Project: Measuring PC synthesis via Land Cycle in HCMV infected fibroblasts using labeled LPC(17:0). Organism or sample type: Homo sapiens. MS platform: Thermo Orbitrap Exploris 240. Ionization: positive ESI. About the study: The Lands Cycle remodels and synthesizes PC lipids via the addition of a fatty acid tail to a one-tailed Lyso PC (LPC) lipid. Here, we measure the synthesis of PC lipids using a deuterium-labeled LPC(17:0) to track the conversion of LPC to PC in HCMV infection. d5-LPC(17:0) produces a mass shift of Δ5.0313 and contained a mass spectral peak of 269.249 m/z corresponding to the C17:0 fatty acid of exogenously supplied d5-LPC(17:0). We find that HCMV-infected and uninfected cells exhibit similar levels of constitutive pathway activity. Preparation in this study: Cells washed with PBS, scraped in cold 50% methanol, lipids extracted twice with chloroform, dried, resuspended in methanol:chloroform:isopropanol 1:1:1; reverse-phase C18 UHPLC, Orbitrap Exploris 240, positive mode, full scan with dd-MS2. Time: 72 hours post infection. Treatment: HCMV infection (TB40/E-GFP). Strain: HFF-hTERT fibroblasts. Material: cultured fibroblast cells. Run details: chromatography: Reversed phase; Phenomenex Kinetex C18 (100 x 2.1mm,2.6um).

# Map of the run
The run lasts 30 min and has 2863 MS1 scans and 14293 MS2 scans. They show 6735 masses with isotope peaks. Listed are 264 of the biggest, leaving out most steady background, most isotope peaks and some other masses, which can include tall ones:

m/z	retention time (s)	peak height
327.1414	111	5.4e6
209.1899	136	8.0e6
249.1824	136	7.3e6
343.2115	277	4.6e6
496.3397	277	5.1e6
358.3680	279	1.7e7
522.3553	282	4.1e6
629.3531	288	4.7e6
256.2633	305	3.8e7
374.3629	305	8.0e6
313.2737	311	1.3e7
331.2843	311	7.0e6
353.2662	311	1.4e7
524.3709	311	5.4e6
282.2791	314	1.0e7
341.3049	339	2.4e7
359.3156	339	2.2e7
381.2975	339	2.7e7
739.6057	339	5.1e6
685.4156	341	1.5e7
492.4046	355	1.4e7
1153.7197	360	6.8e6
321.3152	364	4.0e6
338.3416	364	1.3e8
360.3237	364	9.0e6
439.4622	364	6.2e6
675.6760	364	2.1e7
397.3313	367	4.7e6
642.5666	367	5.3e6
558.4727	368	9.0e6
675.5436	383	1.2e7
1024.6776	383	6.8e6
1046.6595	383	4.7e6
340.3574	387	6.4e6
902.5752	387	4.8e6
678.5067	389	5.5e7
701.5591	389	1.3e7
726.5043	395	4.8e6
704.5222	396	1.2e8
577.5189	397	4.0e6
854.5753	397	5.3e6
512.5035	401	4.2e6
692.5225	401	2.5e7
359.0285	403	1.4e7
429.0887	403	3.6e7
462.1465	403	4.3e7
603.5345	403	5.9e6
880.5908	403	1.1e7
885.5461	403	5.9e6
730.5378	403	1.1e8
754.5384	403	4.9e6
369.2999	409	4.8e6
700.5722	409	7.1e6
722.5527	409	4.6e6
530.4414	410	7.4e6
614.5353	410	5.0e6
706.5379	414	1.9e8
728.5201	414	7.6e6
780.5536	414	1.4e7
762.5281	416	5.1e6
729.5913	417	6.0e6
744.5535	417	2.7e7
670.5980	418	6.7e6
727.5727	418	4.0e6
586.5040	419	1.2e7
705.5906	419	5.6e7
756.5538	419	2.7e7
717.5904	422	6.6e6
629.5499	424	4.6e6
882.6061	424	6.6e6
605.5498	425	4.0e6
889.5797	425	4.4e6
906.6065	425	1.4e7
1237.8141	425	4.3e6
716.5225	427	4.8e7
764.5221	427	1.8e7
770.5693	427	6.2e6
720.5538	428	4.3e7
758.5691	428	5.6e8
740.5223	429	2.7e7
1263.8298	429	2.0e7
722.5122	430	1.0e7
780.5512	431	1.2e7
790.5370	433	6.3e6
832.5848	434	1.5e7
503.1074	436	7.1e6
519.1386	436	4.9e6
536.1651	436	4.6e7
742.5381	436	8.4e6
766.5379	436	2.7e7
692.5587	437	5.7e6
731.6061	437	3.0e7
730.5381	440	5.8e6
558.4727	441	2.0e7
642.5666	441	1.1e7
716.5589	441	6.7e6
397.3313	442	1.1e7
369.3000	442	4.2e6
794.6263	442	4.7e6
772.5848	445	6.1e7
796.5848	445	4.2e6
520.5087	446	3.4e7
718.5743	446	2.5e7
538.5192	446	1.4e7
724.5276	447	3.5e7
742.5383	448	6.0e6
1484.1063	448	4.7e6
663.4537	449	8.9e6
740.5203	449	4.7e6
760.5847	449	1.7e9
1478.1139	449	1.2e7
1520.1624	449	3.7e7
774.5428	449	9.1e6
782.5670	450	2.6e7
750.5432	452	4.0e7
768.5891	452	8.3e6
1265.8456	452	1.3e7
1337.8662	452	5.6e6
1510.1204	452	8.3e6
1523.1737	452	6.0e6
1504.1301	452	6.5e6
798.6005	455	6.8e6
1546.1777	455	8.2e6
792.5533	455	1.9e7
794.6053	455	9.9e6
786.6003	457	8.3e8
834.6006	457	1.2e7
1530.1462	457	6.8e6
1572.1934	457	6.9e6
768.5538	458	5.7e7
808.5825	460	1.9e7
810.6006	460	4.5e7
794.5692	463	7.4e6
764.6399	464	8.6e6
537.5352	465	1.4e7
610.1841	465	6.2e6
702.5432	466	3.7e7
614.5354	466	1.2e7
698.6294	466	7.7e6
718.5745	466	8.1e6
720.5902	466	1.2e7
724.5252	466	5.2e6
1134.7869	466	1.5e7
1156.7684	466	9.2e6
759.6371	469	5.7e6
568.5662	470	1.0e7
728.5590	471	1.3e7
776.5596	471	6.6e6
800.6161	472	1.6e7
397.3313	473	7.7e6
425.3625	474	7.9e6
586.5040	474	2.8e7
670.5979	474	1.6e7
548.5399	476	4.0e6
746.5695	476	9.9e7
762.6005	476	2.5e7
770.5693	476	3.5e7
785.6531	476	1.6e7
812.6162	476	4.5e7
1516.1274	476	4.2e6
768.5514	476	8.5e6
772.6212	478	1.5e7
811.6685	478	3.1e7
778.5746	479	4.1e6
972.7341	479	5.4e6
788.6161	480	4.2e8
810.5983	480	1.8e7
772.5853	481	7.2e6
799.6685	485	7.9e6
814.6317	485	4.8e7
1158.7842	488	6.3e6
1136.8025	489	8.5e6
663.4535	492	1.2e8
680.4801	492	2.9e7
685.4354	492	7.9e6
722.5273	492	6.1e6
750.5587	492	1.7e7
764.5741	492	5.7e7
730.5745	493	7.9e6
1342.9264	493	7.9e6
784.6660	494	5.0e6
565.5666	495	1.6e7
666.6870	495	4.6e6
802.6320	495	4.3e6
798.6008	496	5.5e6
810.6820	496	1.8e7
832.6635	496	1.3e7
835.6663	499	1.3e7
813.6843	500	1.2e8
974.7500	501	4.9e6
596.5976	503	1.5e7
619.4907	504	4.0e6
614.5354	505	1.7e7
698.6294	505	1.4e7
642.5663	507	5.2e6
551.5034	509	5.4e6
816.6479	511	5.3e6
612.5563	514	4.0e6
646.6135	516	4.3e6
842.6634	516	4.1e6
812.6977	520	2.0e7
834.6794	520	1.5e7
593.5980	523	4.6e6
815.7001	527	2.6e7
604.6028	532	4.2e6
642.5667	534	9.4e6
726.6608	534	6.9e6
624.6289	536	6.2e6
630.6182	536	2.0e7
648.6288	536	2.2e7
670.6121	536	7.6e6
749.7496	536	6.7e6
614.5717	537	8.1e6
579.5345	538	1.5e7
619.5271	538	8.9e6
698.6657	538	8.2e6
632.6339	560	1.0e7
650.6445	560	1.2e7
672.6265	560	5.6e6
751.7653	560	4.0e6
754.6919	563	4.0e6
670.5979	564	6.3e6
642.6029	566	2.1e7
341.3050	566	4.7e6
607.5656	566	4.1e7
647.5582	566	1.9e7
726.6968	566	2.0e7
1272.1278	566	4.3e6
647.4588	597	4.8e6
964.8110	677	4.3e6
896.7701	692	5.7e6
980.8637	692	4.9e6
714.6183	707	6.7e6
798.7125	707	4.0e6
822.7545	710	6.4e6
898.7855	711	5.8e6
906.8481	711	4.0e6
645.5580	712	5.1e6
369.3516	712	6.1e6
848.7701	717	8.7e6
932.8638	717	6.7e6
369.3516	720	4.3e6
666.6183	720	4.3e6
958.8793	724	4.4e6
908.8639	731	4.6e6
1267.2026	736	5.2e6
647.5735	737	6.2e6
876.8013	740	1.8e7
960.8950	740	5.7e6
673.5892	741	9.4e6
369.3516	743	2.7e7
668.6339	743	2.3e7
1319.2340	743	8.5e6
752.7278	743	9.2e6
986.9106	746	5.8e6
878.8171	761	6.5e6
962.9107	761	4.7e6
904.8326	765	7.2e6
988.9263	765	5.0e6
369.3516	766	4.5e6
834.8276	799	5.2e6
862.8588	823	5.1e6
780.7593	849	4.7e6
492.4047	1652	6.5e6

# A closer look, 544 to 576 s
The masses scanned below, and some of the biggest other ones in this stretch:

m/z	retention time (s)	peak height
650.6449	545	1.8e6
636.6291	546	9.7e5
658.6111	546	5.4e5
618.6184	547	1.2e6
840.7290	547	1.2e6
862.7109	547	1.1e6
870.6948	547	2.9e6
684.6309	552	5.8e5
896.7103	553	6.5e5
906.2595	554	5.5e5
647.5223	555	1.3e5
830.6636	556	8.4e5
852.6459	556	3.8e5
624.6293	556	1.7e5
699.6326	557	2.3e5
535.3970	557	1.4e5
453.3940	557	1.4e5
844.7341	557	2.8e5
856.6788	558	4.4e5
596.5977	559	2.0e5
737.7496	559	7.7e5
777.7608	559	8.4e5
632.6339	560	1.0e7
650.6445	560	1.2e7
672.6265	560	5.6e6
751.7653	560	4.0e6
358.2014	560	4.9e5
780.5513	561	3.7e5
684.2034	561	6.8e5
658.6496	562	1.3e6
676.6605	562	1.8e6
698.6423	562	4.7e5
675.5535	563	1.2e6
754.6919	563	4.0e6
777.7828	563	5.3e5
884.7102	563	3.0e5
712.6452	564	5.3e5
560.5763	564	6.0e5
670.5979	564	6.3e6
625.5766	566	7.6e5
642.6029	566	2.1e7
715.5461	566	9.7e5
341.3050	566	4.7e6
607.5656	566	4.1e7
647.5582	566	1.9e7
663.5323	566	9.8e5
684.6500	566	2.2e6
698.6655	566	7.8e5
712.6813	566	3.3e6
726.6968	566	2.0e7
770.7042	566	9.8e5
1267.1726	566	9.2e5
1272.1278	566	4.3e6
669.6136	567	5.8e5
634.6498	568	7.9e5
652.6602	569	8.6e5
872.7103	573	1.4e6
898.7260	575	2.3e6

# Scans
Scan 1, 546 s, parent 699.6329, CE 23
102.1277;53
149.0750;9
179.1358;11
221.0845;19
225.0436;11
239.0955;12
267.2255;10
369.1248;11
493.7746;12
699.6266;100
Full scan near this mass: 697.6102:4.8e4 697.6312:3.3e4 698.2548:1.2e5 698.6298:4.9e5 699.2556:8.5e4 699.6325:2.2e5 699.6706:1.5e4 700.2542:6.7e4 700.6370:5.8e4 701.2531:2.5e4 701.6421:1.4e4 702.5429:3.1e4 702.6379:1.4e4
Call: Tentative composition C42H84NO6+. The selected precursor is its M+1 isotope peak.

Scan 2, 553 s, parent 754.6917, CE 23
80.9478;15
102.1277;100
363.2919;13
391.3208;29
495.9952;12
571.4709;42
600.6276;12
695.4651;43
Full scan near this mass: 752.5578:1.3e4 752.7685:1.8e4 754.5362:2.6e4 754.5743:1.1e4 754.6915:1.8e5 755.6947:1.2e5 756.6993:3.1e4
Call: Tentative composition C46H92NO6+.

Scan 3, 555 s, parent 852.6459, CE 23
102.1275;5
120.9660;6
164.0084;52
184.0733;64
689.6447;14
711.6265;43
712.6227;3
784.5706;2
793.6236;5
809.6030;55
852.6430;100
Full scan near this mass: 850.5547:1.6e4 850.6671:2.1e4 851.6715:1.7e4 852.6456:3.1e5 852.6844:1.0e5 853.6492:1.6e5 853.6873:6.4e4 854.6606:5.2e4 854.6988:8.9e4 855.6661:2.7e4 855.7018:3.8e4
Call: The ion is C47H92NNaO8P+. Likely class: Glycerophospholipids.
Peak formulas, by exact mass: 102.1275 = C6H16N+; 164.0084 = C2H8NNaO4P+; 689.6447 = C45H85O4+; 711.6265 = C45H84NaO4+; 809.6030 = C45H87NaO8P+; 852.6430 = C47H92NNaO8P+ (precursor)

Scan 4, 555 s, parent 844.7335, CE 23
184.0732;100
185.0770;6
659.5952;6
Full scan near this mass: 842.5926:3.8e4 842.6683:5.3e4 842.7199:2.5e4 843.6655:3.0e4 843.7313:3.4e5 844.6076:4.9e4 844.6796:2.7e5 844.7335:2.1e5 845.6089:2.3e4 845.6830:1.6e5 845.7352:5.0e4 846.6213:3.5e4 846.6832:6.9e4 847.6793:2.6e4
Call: Lipid SM 44:1;O2 (C49H99N2O6P, [M+H]+); chains and positions are not fixed. The selected precursor is its M+1 isotope peak. The spectrum may be mixed.

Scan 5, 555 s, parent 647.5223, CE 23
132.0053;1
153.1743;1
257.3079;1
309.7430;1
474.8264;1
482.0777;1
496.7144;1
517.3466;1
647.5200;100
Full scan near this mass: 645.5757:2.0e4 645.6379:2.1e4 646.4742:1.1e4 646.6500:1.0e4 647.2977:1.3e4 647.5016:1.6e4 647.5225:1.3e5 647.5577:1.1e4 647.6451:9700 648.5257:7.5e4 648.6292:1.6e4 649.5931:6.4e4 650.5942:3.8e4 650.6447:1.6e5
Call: The ion is C38H72NaO6+. This ion alone may not settle the call.

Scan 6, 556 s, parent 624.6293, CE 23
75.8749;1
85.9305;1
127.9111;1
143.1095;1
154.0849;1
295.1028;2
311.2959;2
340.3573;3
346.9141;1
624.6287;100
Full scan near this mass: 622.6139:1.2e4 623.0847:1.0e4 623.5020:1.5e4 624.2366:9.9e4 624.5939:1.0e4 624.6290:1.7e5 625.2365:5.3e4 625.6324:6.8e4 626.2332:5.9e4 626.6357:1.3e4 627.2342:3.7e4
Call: Tentative composition C40H82NO3+.

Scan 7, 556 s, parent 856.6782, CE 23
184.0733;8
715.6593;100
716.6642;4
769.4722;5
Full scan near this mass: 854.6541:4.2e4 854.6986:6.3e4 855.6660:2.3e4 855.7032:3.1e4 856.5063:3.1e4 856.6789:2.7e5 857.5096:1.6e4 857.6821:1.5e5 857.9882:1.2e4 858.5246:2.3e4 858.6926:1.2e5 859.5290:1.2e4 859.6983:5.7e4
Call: The ion is C49H95NO8P+. Likely class: Glycerophospholipids.
Peak formulas, by exact mass: 184.0733 = C5H15NO4P+; 715.6593 = C47H87O4+

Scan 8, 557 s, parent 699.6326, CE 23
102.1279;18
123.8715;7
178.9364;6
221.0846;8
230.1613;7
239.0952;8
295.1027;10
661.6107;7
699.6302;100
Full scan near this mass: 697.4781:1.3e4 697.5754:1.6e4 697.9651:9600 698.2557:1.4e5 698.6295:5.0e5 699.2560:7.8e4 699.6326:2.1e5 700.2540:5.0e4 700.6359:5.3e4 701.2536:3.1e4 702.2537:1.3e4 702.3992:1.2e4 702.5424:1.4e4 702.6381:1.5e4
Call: Tentative composition C42H84NO6+. The selected precursor is its M+1 isotope peak.

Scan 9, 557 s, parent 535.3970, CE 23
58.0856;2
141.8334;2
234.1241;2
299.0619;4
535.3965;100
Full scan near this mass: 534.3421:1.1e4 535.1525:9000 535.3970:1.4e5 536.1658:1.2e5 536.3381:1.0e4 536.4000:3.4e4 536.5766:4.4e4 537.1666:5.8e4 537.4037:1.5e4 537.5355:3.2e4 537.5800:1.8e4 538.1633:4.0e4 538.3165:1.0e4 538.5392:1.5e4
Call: Tentative composition C30H56NaO6+. This ion alone may not settle the call.

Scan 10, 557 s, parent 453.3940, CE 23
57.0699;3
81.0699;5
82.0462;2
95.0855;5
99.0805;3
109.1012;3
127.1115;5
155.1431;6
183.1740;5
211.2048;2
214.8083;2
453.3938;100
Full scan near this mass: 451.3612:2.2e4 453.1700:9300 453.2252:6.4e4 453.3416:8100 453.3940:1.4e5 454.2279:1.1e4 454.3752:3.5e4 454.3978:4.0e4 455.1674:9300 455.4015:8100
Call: Tentative composition C28H53O4+.
Peak formulas, by exact mass: 57.0699 = C4H9+; 81.0699 = C6H9+; 95.0855 = C7H11+; 99.0805 = C6H11O+; 109.1012 = C8H13+; 127.1115 = C8H15O+; 155.1431 = C10H19O+; 183.1740 = C12H23O+; 211.2048 = C14H27O+; 453.3938 = C28H53O4+ (precursor)

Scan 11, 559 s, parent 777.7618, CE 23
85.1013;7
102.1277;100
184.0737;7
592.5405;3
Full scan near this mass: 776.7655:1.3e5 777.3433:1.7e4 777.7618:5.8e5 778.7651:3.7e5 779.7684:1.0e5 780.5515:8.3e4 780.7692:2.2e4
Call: Unknown.

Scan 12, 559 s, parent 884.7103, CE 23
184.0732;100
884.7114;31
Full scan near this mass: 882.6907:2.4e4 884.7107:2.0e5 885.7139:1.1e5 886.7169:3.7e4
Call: Tentative composition C51H99NO8P+. Likely class: Glycerophospholipids.
Peak formulas, by exact mass: 184.0732 = C5H15NO4P+; 884.7114 = C51H99NO8P+ (precursor)

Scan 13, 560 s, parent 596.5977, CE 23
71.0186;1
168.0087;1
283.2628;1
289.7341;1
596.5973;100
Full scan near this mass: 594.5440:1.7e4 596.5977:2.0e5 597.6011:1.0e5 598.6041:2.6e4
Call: Tentative composition C38H78NO3+.

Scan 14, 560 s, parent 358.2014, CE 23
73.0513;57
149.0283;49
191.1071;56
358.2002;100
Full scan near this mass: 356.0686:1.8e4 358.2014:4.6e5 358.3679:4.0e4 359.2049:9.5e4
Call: Tentative composition C21H28NO4+. A better scan would help confirm this.
Peak formulas, by exact mass: 191.1071 = C12H15O2+; 358.2002 = C21H28NO4+ (precursor)

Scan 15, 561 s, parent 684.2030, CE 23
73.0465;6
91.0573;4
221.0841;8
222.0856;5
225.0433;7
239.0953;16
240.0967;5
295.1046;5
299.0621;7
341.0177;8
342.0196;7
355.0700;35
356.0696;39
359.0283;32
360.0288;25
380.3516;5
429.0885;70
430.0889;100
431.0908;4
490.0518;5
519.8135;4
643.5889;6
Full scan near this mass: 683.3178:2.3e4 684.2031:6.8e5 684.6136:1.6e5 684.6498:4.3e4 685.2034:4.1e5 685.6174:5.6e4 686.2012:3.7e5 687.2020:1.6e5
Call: Likely siloxane background ion.

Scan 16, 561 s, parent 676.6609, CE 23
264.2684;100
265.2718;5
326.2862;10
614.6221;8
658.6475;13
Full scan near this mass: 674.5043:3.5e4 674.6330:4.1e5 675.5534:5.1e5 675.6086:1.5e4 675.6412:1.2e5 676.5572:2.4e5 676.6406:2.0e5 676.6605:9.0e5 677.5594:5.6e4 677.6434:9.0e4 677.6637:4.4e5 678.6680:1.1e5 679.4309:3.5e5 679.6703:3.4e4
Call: Lipid: Cer 18:1;O2/26:1 (C44H85NO3, [M+H]+). Double-bond positions are not determined.
Peak formulas, by exact mass: 264.2684 = C18H34N+; 614.6221 = C42H80NO+; 658.6475 = C44H84NO2+

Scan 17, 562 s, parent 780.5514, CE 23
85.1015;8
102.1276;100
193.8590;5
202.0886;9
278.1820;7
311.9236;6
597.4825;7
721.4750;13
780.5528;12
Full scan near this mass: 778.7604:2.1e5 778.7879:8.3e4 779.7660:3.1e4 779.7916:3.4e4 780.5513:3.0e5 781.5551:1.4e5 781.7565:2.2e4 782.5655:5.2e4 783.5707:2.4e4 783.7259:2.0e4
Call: A weak lead: PC 34:2, C42H80NO8P, [M+Na]+.
Peak formulas, by exact mass: 85.1015 = C6H13+; 102.1276 = C6H16N+; 780.5528 = C42H80NNaO8P+ (precursor)

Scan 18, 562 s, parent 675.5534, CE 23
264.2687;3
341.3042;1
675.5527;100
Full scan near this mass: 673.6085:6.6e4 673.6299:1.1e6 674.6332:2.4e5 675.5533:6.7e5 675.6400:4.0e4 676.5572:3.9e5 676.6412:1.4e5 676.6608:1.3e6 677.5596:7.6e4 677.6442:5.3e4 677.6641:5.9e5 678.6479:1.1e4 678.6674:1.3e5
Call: The ion is C40H76NaO6+. This ion alone may not settle the call.

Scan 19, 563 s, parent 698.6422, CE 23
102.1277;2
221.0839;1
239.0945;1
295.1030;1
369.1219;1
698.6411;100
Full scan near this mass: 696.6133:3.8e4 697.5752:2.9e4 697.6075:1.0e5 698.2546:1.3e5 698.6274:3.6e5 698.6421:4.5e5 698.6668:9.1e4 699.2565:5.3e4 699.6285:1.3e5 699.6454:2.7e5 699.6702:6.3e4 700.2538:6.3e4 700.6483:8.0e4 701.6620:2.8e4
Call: Appears at about the same time as scan 16, and the two masses fit one molecule, C44H85NO3, as [M+H]+ there and [M+Na]+ here. The ion is then C44H85NNaO3+.

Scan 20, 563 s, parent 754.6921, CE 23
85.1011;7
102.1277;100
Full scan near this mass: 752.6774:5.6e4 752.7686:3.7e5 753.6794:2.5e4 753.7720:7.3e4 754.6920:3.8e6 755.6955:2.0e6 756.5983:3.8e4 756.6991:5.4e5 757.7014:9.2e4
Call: Tentative composition C46H92NO6+.
Peak formulas, by exact mass: 85.1011 = C6H13+

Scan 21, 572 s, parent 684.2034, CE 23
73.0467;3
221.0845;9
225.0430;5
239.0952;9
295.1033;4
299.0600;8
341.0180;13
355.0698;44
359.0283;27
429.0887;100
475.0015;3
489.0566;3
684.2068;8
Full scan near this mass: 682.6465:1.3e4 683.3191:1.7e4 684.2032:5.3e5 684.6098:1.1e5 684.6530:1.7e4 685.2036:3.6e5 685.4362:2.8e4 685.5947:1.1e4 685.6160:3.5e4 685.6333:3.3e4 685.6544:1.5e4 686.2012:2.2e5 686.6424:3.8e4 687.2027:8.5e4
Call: Likely siloxane background ion.

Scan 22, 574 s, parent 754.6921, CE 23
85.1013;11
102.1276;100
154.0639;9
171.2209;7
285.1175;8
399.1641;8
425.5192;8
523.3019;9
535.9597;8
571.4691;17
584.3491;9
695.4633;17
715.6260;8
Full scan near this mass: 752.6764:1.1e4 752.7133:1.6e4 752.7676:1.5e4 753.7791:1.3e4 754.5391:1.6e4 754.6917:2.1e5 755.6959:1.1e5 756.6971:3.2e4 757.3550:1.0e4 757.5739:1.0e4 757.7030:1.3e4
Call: Tentative composition C46H92NO6+. A better scan would help confirm this.
Peak formulas, by exact mass: 85.1013 = C6H13+

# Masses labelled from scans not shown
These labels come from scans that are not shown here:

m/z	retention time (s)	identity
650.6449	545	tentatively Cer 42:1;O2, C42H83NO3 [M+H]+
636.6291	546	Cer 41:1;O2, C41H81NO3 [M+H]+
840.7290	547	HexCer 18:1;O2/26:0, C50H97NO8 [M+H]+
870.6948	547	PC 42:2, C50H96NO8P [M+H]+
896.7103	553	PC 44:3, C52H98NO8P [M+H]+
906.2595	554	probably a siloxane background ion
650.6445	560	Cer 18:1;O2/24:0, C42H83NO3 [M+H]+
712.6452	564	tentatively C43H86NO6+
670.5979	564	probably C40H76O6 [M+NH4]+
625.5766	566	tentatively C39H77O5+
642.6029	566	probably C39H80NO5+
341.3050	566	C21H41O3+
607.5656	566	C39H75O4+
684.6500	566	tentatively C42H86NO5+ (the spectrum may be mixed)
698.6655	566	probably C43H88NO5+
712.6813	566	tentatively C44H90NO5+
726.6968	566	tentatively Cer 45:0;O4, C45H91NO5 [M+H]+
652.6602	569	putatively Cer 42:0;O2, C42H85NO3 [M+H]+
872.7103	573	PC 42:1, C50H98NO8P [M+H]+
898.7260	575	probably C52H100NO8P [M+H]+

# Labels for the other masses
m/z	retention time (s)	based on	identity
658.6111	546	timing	probably [M+Na]+ of the molecule that gives 636.6291 (Cer 41:1;O2)
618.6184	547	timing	probably [M+H-H2O]+ of the molecule that gives 636.6291 (Cer 41:1;O2)
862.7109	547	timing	probably [M+Na]+ of the molecule that gives 840.7290 (HexCer 18:1;O2/26:0)
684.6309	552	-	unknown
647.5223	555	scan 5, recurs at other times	probably C38H72NaO6+ (perhaps background, or a peak's tail)
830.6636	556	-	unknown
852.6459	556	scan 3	C47H92NNaO8P+
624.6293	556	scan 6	tentatively C40H82NO3+
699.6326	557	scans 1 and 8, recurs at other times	perhaps an isotope peak of C42H84NO6+ (perhaps background, or a peak's tail)
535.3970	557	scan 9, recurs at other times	tentatively C30H56NaO6+ (perhaps background, or a peak's tail)
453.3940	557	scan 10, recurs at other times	tentatively C28H53O4+ (perhaps background, or a peak's tail)
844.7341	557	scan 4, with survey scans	probably an isotope peak of 843.7316
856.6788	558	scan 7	C49H95NO8P+
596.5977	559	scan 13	tentatively C38H78NO3+
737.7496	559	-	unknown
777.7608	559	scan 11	unknown
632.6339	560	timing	probably [M+H-H2O]+ of the molecule that gives 650.6445 (Cer 18:1;O2/24:0)
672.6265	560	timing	probably [M+Na]+ of the molecule that gives 650.6445 (Cer 18:1;O2/24:0)
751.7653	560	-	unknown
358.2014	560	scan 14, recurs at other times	tentatively C21H28NO4+ (perhaps background, or a peak's tail)
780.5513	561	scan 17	tentatively PC 34:2, C42H80NO8P [M+Na]+
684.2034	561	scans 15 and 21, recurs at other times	probably a siloxane background ion (perhaps background, or a peak's tail)
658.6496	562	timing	probably [M+H-H2O]+ of the molecule that gives 676.6605 (Cer 18:1;O2/26:1)
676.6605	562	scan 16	Cer 18:1;O2/26:1, C44H85NO3 [M+H]+
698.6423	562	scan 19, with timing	probably [M+Na]+ of the molecule that gives 676.6605 (Cer 18:1;O2/26:1)
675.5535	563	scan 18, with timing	probably [M+Na]+ of the molecule that gives 670.5979 (C40H76O6)
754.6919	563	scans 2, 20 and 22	tentatively C46H92NO6+
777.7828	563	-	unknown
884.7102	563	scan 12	tentatively C51H99NO8P+
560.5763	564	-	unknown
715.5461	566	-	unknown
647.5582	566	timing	probably [M+Na]+ of the molecule that gives 642.6029 (C39H76O5)
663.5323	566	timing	probably [M+K]+ of the molecule that gives 642.6029 (C39H76O5)
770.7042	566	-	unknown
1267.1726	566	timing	probably [2M+NH4]+ of the molecule that gives 625.5766 (tentatively C39H76O5)
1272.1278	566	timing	probably [2M+Na]+ of the molecule that gives 642.6029 (C39H76O5)
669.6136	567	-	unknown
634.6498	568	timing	probably [M+H-H2O]+ of the molecule that gives 652.6602 (putatively Cer 42:0;O2)

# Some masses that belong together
- At 546 s, 3 masses probably come from one molecule, Cer 41:1;O2 (C41H81NO3): 636.6291 [M+H]+, 658.6111 [M+Na]+ and 618.6184 [M+H-H2O]+.
- At 547 s, 2 masses probably come from one molecule, HexCer 18:1;O2/26:0 (C50H97NO8): 840.7290 [M+H]+ and 862.7109 [M+Na]+.
- At 560 s, 3 masses probably come from one molecule, Cer 18:1;O2/24:0 (C42H83NO3): 650.6445 [M+H]+, 672.6265 [M+Na]+ and 632.6339 [M+H-H2O]+.
- At 562 s, 3 masses probably come from one molecule, Cer 18:1;O2/26:1 (C44H85NO3): 676.6605 [M+H]+, 698.6423 [M+Na]+ and 658.6496 [M+H-H2O]+.
- At 564 s, 2 masses probably come from one molecule, C40H76O6: 670.5979 [M+NH4]+ and 675.5535 [M+Na]+.
- At 566 s, 4 masses probably come from one molecule, C39H76O5: 642.6029 [M+NH4]+, 647.5582 [M+Na]+, 663.5323 [M+K]+ and 1272.1278 [2M+Na]+.
- At 566 s, 2 masses probably come from one molecule, C39H76O5: 625.5766 [M+H]+ and 1267.1726 [2M+NH4]+.
- At 569 s, 2 masses probably come from one molecule, putatively Cer 42:0;O2 (C42H85NO3): 652.6602 [M+H]+ and 634.6498 [M+H-H2O]+.